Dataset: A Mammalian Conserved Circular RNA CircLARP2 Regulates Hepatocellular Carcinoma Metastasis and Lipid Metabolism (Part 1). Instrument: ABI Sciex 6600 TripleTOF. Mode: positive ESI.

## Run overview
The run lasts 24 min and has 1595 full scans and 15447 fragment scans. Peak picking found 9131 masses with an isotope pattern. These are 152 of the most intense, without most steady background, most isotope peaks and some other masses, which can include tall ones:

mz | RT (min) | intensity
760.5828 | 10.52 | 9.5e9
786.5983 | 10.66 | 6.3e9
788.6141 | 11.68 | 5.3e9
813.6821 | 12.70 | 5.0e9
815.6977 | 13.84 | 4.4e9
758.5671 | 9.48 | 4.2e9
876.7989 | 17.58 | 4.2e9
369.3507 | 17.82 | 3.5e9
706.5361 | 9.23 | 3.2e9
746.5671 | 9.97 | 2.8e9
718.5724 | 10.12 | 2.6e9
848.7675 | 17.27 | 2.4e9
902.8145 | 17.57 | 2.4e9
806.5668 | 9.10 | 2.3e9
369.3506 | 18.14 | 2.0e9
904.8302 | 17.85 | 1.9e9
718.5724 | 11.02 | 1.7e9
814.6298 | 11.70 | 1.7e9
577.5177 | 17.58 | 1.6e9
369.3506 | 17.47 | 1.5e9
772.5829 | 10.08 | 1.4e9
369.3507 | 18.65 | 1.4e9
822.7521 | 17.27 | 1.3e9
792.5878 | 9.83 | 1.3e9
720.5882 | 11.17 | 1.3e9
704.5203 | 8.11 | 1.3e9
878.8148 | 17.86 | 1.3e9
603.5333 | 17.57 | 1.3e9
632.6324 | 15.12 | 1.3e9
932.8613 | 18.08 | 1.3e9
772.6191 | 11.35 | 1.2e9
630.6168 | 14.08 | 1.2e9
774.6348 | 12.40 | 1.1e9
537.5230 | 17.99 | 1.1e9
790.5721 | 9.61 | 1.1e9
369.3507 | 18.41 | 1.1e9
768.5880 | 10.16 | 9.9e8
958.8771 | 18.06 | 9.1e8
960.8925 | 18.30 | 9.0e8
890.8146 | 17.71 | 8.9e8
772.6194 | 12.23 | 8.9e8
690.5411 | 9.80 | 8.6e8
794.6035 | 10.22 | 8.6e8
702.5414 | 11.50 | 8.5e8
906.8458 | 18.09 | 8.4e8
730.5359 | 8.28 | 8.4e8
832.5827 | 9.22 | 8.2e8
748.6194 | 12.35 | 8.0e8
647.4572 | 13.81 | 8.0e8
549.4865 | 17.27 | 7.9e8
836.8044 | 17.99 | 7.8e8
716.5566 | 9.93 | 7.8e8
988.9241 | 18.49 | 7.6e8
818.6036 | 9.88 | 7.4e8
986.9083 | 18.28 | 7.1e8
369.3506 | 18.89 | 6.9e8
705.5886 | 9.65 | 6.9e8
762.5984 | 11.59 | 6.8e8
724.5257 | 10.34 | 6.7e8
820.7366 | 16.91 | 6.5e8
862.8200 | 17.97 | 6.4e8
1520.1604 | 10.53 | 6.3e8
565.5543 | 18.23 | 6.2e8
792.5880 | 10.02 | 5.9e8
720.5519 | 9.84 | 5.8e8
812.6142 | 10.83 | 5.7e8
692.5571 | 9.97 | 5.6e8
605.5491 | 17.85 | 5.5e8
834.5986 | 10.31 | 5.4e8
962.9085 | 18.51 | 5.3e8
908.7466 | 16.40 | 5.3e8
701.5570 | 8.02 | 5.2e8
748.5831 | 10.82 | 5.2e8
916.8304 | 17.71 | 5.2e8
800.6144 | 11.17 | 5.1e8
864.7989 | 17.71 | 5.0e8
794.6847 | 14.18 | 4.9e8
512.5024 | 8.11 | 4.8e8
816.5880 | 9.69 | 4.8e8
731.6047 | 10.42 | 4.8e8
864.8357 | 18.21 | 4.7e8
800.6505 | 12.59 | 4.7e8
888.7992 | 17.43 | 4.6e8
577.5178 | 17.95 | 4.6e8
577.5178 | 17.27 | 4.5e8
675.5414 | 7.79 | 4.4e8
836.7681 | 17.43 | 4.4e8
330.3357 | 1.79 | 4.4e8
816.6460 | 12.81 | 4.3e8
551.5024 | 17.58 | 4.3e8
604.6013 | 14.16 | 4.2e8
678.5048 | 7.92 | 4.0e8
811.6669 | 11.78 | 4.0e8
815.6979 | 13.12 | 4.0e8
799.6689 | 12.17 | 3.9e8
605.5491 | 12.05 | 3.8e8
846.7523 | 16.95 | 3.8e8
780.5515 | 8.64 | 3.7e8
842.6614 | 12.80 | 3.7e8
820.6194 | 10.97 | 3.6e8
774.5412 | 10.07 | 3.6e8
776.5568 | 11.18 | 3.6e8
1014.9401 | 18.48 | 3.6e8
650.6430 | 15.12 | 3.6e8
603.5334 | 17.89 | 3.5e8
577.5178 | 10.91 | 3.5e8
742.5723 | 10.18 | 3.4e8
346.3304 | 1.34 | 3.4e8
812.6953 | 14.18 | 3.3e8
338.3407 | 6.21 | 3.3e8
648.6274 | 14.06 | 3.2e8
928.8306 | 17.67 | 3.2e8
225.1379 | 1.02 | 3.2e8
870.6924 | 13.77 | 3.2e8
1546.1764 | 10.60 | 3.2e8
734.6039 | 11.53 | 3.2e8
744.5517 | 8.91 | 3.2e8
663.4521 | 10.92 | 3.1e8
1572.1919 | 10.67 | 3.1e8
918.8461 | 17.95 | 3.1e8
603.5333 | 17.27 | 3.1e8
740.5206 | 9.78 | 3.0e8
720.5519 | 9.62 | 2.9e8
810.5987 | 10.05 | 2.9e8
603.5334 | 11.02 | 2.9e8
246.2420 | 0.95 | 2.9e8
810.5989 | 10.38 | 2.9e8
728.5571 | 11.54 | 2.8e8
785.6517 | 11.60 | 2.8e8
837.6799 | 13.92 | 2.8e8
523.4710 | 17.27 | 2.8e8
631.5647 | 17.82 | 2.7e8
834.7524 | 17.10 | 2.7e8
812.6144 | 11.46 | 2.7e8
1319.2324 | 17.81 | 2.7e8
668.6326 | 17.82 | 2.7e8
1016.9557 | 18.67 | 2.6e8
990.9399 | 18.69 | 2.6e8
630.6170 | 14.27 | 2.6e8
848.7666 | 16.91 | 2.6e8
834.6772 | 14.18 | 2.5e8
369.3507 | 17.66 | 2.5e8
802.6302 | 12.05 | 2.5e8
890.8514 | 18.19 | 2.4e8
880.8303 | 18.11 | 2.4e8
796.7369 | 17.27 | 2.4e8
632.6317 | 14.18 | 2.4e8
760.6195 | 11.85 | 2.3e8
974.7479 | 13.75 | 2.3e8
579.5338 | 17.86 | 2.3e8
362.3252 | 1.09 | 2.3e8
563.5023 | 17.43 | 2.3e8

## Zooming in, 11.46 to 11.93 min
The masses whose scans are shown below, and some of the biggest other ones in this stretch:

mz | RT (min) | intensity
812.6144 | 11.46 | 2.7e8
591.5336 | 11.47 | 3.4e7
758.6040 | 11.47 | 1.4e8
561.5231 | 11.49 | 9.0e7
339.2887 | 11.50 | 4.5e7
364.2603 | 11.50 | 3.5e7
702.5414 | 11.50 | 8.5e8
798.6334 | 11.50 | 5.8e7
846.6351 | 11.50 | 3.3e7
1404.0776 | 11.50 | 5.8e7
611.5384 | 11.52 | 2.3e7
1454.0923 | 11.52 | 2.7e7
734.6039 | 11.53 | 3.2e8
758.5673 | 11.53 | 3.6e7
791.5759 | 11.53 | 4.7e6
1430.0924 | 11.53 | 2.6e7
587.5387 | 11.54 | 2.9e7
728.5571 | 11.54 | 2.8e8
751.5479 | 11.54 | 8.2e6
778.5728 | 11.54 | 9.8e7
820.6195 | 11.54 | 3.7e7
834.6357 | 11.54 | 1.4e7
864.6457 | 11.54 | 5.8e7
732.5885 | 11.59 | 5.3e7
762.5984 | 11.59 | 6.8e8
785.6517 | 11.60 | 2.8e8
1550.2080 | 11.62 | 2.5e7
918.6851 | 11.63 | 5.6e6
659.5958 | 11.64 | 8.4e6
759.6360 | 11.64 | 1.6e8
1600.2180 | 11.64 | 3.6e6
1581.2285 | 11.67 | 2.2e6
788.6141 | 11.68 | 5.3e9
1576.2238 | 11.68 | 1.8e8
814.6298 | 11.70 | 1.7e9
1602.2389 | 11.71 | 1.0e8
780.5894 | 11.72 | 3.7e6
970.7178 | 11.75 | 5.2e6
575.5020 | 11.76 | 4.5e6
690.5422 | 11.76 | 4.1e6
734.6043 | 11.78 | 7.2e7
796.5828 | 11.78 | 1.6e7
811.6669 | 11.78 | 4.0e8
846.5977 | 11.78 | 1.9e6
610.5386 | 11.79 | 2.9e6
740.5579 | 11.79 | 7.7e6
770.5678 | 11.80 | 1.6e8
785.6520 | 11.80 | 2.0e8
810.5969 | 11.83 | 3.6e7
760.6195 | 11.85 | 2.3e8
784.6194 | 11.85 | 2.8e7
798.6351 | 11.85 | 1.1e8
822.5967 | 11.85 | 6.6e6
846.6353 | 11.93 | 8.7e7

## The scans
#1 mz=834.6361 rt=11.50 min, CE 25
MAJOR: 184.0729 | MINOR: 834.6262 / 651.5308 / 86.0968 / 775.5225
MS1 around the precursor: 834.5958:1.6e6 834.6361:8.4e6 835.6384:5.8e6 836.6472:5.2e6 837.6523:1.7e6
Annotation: The ion is C49H89NO7P+.
Peak assignments: 651.5308: C36H76O7P+; 184.0729: C5H15NO4P+; 86.0968: C5H12N+

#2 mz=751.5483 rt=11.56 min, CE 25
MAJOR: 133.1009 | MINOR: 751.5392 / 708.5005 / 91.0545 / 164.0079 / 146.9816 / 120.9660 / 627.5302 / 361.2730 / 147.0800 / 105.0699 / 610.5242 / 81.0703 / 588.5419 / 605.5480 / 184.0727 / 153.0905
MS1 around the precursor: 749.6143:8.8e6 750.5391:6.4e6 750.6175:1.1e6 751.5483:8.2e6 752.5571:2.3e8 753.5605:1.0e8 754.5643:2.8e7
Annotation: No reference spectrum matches. No confident formula. Small ions: 133.1009 C10H13+, 91.0545 C7H7+.

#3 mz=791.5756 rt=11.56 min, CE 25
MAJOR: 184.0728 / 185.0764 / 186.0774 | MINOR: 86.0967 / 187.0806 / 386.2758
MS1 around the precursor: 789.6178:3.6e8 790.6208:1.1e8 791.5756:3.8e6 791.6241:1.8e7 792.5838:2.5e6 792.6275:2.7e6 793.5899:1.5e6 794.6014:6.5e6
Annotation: Tentative composition C44H82NNaO7P+. Class: Glycerophospholipids. The selected precursor is its M+1 isotope peak. The spectrum may be mixed.

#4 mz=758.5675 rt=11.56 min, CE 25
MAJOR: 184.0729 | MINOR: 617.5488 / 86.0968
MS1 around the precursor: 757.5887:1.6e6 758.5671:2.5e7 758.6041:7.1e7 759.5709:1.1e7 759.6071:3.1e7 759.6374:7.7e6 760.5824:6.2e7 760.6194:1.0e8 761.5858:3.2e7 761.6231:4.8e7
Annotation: The ion is C42H81NO8P+. Class: Glycerophospholipids.
Peak assignments: 617.5488: C40H73O4+; 184.0729: C5H15NO4P+

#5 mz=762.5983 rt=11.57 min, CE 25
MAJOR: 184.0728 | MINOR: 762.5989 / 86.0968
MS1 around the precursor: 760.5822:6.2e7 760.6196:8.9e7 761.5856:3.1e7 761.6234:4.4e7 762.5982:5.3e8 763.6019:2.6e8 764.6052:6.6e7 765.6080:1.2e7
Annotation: [M+H]+ of PC 34:0, C42H84NO8P.
Peak assignments: 762.5989: C42H85NO8P+ precursor; 184.0728: C5H15NO4P+

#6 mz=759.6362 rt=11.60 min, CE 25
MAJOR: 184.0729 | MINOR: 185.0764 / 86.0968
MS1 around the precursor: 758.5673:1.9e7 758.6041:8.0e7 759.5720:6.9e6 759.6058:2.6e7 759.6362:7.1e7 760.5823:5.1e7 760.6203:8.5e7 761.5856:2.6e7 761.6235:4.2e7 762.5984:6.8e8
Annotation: sphingomyelin; SM 38:1;O2; C43H87N2O6P; [M+H]+.
Peak assignments: 184.0729: C5H15NO4P+

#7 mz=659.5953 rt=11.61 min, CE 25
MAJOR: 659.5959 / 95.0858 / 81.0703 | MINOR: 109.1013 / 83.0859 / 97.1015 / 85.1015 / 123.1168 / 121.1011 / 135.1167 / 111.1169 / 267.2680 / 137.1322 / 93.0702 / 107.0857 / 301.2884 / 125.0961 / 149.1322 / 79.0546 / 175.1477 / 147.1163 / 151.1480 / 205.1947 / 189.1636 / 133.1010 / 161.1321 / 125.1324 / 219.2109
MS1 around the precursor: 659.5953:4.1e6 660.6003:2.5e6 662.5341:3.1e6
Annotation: Likely formula C43H80O5 ([M+H-H2O]+, ion C43H79O4+).
Peak assignments: 659.5959: C43H79O4+ precursor; 301.2884: C22H37+; 267.2680: C18H35O+; 219.2109: C16H27+; 205.1947: C15H25+; 189.1636: C14H21+; 175.1477: C13H19+; 161.1321: C12H17+; 151.1480: C11H19+; 149.1322: C11H17+; 147.1163: C11H15+; 137.1322: C10H17+; 135.1167: C10H15+; 133.1010: C10H13+; 125.1324: C9H17+; 125.0961: C8H13O+; 123.1168: C9H15+; 121.1011: C9H13+; 111.1169: C8H15+; 109.1013: C8H13+; 107.0857: C8H11+; 97.1015: C7H13+; 95.0858: C7H11+; 93.0702: C7H9+; 85.1015: C6H13+; 83.0859: C6H11+; 81.0703: C6H9+; 79.0546: C6H7+

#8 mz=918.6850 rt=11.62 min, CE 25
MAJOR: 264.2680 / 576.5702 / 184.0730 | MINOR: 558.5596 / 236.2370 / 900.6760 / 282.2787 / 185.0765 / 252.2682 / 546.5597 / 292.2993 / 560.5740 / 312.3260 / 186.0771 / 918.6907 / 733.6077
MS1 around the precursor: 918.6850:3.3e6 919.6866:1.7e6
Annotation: Tentative: Hex2Cer 18:1;O2/20:0 (C50H95NO13, [M+H]+). Belongs to dihexosylceramide.
Peak assignments: 918.6907: C50H96NO13+ precursor; 264.2680: C18H34N+; 252.2682: C17H34N+; 236.2370: C16H30N+

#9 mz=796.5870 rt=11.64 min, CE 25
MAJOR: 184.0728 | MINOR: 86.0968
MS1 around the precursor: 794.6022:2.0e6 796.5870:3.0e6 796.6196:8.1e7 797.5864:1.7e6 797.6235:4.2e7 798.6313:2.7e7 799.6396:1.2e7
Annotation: Tentative composition C45H83NO8P+.
Peak assignments: 184.0728: C5H15NO4P+

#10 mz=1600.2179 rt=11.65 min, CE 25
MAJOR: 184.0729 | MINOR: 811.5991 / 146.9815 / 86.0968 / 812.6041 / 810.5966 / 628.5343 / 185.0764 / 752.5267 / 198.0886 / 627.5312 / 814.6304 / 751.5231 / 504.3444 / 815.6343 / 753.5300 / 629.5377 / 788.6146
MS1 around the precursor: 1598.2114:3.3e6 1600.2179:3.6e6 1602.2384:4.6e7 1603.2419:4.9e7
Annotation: Tentative composition C90H173N2O16P2+.
Peak assignments: 198.0886: C6H17NO4P+; 184.0729: C5H15NO4P+; 86.0968: C5H12N+

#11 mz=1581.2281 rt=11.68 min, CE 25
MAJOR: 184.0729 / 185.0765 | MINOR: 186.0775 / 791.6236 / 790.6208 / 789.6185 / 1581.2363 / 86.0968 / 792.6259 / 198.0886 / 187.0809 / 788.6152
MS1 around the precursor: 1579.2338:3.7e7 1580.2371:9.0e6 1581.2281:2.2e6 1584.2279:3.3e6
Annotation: Tentative composition C90H172N3O14P2+.
Peak assignments: 1581.2363: C90H172N3O14P2+ precursor; 184.0729: C5H15NO4P+; 86.0968: C5H12N+

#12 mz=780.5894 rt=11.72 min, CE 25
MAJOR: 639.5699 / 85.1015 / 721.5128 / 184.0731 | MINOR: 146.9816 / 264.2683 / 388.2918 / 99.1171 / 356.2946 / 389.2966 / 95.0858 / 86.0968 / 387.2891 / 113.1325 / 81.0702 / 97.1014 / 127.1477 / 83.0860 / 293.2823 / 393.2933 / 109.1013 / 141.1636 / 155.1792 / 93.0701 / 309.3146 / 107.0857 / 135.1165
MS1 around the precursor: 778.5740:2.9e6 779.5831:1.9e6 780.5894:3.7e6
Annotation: The ion is C45H83NO7P+. Class: Glycerophospholipids.
Peak assignments: 639.5699: C43H75O3+; 387.2891: C25H39O3+; 356.2946: C24H38NO+; 264.2683: C18H34N+; 184.0731: C5H15NO4P+; 99.1171: C7H15+; 95.0858: C7H11+; 86.0968: C5H12N+; 85.1015: C6H13+

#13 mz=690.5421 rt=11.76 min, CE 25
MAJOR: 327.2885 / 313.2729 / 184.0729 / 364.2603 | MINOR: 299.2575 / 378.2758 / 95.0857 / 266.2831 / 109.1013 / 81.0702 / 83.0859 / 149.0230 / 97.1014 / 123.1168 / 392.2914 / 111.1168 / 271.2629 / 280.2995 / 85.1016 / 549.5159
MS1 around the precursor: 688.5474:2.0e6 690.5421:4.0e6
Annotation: [M+H]+ of PE O-33:1, C38H76NO7P.
Peak assignments: 378.2758: C19H41NO4P+; 364.2603: C18H39NO4P+; 327.2885: C20H39O3+; 313.2729: C19H37O3+; 299.2575: C18H35O3+; 184.0729: C5H15NO4P+; 149.0230: C8H5O3+; 109.1013: C8H13+; 97.1014: C7H13+; 95.0857: C7H11+; 83.0859: C6H11+; 81.0702: C6H9+

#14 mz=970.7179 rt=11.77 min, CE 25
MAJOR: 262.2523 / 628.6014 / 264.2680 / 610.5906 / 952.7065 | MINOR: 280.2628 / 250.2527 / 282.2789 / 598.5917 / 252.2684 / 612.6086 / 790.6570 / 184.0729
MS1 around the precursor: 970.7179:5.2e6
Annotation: Likely formula C54H99NO13 ([M+H]+, ion C54H100NO13+). Class: Sphingolipids.
Peak assignments: 952.7065: C54H98NO12+ (loss of H2O); 628.6014: C42H78NO2+; 598.5917: C41H76NO+; 282.2789: C18H36NO+; 280.2628: C18H34NO+; 264.2680: C18H34N+; 262.2523: C18H32N+; 252.2684: C17H34N+; 250.2527: C17H32N+

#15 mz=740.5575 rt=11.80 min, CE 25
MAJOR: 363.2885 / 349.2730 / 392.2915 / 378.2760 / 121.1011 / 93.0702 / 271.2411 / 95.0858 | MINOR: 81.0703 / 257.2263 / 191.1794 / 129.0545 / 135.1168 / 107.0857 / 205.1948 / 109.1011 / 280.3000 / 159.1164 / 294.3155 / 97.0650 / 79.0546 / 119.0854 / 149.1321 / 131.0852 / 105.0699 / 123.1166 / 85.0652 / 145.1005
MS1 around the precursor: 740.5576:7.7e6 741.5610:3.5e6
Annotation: Tentative composition C42H79NO7P+.
Peak assignments: 392.2915: C20H43NO4P+; 378.2760: C19H41NO4P+; 363.2885: C23H39O3+; 349.2730: C22H37O3+; 294.3155: C20H40N+; 280.3000: C19H38N+; 257.2263: C19H29+; 205.1948: C15H25+; 191.1794: C14H23+; 159.1164: C12H15+; 149.1321: C11H17+; 145.1005: C11H13+; 135.1168: C10H15+; 131.0852: C10H11+; 129.0545: C6H9O3+; 123.1166: C9H15+; 121.1011: C9H13+; 119.0854: C9H11+; 109.1011: C8H13+; 107.0857: C8H11+; 105.0699: C8H9+; 97.0650: C6H9O+; 95.0858: C7H11+; 93.0702: C7H9+; 85.0652: C5H9O+; 81.0703: C6H9+; 79.0546: C6H7+

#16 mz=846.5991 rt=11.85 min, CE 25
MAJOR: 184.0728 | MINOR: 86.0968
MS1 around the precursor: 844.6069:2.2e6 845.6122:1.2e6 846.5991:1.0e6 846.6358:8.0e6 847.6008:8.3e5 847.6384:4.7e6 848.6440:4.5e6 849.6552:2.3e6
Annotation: Likely formula C49H84NO8P ([M+H]+, ion C49H85NO8P+). The spectrum may be mixed.
Peak assignments: 184.0728: C5H15NO4P+; 86.0968: C5H12N+

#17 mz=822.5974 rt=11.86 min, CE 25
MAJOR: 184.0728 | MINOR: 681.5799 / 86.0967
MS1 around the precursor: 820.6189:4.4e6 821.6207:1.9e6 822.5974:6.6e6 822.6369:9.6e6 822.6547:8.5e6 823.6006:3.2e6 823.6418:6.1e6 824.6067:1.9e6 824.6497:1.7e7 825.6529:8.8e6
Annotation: The ion is C45H86NNaO8P+. Class: Glycerophospholipids. Another ion of the same compound would help confirm this.

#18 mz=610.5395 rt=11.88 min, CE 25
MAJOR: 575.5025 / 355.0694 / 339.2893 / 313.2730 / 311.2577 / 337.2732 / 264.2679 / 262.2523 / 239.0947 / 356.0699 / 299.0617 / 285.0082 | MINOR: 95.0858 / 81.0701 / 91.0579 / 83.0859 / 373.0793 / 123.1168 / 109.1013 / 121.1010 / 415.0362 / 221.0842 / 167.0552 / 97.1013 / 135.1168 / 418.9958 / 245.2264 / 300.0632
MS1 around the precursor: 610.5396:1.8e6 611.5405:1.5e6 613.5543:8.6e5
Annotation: The ion is C37H72NO5+. Class: Glycerolipids.
Peak assignments: 575.5025: C37H67O4+ (loss of H2O + NH3); 339.2893: C21H39O3+; 337.2732: C21H37O3+; 313.2730: C19H37O3+; 311.2577: C19H35O3+; 264.2679: C18H34N+; 262.2523: C18H32N+; 245.2264: C18H29+; 135.1168: C10H15+; 123.1168: C9H15+; 121.1010: C9H13+; 109.1013: C8H13+; 97.1013: C7H13+; 95.0858: C7H11+; 83.0859: C6H11+; 81.0701: C6H9+

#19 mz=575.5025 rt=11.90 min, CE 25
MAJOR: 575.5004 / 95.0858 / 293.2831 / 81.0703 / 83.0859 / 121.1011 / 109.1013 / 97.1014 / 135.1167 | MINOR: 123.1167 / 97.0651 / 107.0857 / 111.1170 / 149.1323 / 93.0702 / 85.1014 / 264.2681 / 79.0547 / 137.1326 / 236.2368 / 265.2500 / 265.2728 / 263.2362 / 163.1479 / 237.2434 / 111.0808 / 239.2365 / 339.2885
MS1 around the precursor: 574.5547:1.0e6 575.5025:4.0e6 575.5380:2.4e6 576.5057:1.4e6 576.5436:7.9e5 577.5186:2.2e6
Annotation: The ion is C37H67O4+. Class: Glycerolipids.
Peak assignments: 575.5004: C37H67O4+ precursor; 339.2885: C21H39O3+; 293.2831: C20H37O+; 263.2362: C18H31O+; 239.2365: C16H31O+; 163.1479: C12H19+; 149.1323: C11H17+; 137.1326: C10H17+; 135.1167: C10H15+; 123.1167: C9H15+; 121.1011: C9H13+; 111.1170: C8H15+; 111.0808: C7H11O+; 109.1013: C8H13+; 107.0857: C8H11+; 97.1014: C7H13+; 97.0651: C6H9O+; 95.0858: C7H11+; 93.0702: C7H9+; 85.1014: C6H13+; 83.0859: C6H11+; 81.0703: C6H9+; 79.0547: C6H7+

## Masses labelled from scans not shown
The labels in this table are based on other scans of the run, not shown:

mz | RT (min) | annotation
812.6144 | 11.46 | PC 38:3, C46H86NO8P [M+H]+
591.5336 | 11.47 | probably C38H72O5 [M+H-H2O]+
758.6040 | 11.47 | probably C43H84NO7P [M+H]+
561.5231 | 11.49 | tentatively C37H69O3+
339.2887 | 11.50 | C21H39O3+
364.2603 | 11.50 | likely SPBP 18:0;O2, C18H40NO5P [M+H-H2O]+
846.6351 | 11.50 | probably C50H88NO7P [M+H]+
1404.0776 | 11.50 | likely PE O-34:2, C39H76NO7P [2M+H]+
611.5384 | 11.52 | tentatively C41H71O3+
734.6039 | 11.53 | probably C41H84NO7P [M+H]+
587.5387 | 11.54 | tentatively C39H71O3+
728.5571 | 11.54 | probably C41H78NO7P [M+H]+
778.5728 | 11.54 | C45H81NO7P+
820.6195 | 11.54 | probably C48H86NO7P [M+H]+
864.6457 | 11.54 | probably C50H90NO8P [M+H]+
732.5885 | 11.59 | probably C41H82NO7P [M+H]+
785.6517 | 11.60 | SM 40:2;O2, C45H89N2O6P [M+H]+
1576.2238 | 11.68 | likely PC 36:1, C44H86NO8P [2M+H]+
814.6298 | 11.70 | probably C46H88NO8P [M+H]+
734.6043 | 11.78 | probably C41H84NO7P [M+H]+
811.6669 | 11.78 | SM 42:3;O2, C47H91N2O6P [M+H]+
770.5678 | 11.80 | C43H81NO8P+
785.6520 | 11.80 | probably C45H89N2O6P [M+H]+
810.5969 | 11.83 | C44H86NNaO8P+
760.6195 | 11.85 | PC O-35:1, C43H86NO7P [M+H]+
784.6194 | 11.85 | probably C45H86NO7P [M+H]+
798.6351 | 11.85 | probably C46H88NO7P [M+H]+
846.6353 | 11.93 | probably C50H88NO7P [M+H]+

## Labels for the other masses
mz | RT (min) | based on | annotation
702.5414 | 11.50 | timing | probably [M+H]+ of the molecule that gives 1404.0776 (likely PE O-34:2)
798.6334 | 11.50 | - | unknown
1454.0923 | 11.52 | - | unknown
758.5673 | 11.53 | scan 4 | C42H81NO8P+
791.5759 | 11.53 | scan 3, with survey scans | probably an isotope peak of 790.5715
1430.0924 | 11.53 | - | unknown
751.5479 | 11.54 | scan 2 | unknown
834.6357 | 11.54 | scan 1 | C49H89NO7P+
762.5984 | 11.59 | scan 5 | PC 34:0, C42H84NO8P [M+H]+
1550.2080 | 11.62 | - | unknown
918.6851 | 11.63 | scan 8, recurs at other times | tentatively Hex2Cer 18:1;O2/20:0 or an isomer, C50H95NO13 [M+H]+ (perhaps background, or a peak's tail)
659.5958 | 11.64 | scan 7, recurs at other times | probably C43H80O5 [M+H-H2O]+ (perhaps background, or a peak's tail)
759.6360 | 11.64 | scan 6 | SM 38:1;O2, C43H87N2O6P [M+H]+
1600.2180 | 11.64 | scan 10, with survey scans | probably an isotope peak of 1598.2100, and not the ion that its scan alone suggests
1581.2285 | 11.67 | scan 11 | tentatively C90H172N3O14P2+
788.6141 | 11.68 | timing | probably [M+H]+ of the molecule that gives 1576.2238 (likely PC 36:1)
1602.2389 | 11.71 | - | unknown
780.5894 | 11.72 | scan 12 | C45H83NO7P+
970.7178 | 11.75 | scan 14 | probably C54H99NO13 [M+H]+
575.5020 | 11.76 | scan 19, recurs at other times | C37H67O4+ (perhaps background, or a peak's tail)
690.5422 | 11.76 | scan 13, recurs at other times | PE O-33:1, C38H76NO7P [M+H]+ (perhaps background, or a peak's tail)
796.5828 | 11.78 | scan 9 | tentatively C45H83NO8P+
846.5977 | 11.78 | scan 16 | probably C49H84NO8P [M+H]+ (the spectrum may be mixed)
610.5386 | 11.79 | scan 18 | C37H72NO5+
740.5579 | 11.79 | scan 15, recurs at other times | tentatively C42H79NO7P+ (perhaps background, or a peak's tail)
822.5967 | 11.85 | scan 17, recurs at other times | probably C45H86NNaO8P+ (perhaps background, or a peak's tail)

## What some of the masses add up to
- At 11.50 min, 2 masses probably come from one molecule, likely PE O-34:2 (C39H76NO7P): 1404.0776 [2M+H]+ and 702.5414 [M+H]+.
- At 11.68 min, 2 masses probably come from one molecule, likely PC 36:1 (C44H86NO8P): 1576.2238 [2M+H]+ and 788.6141 [M+H]+.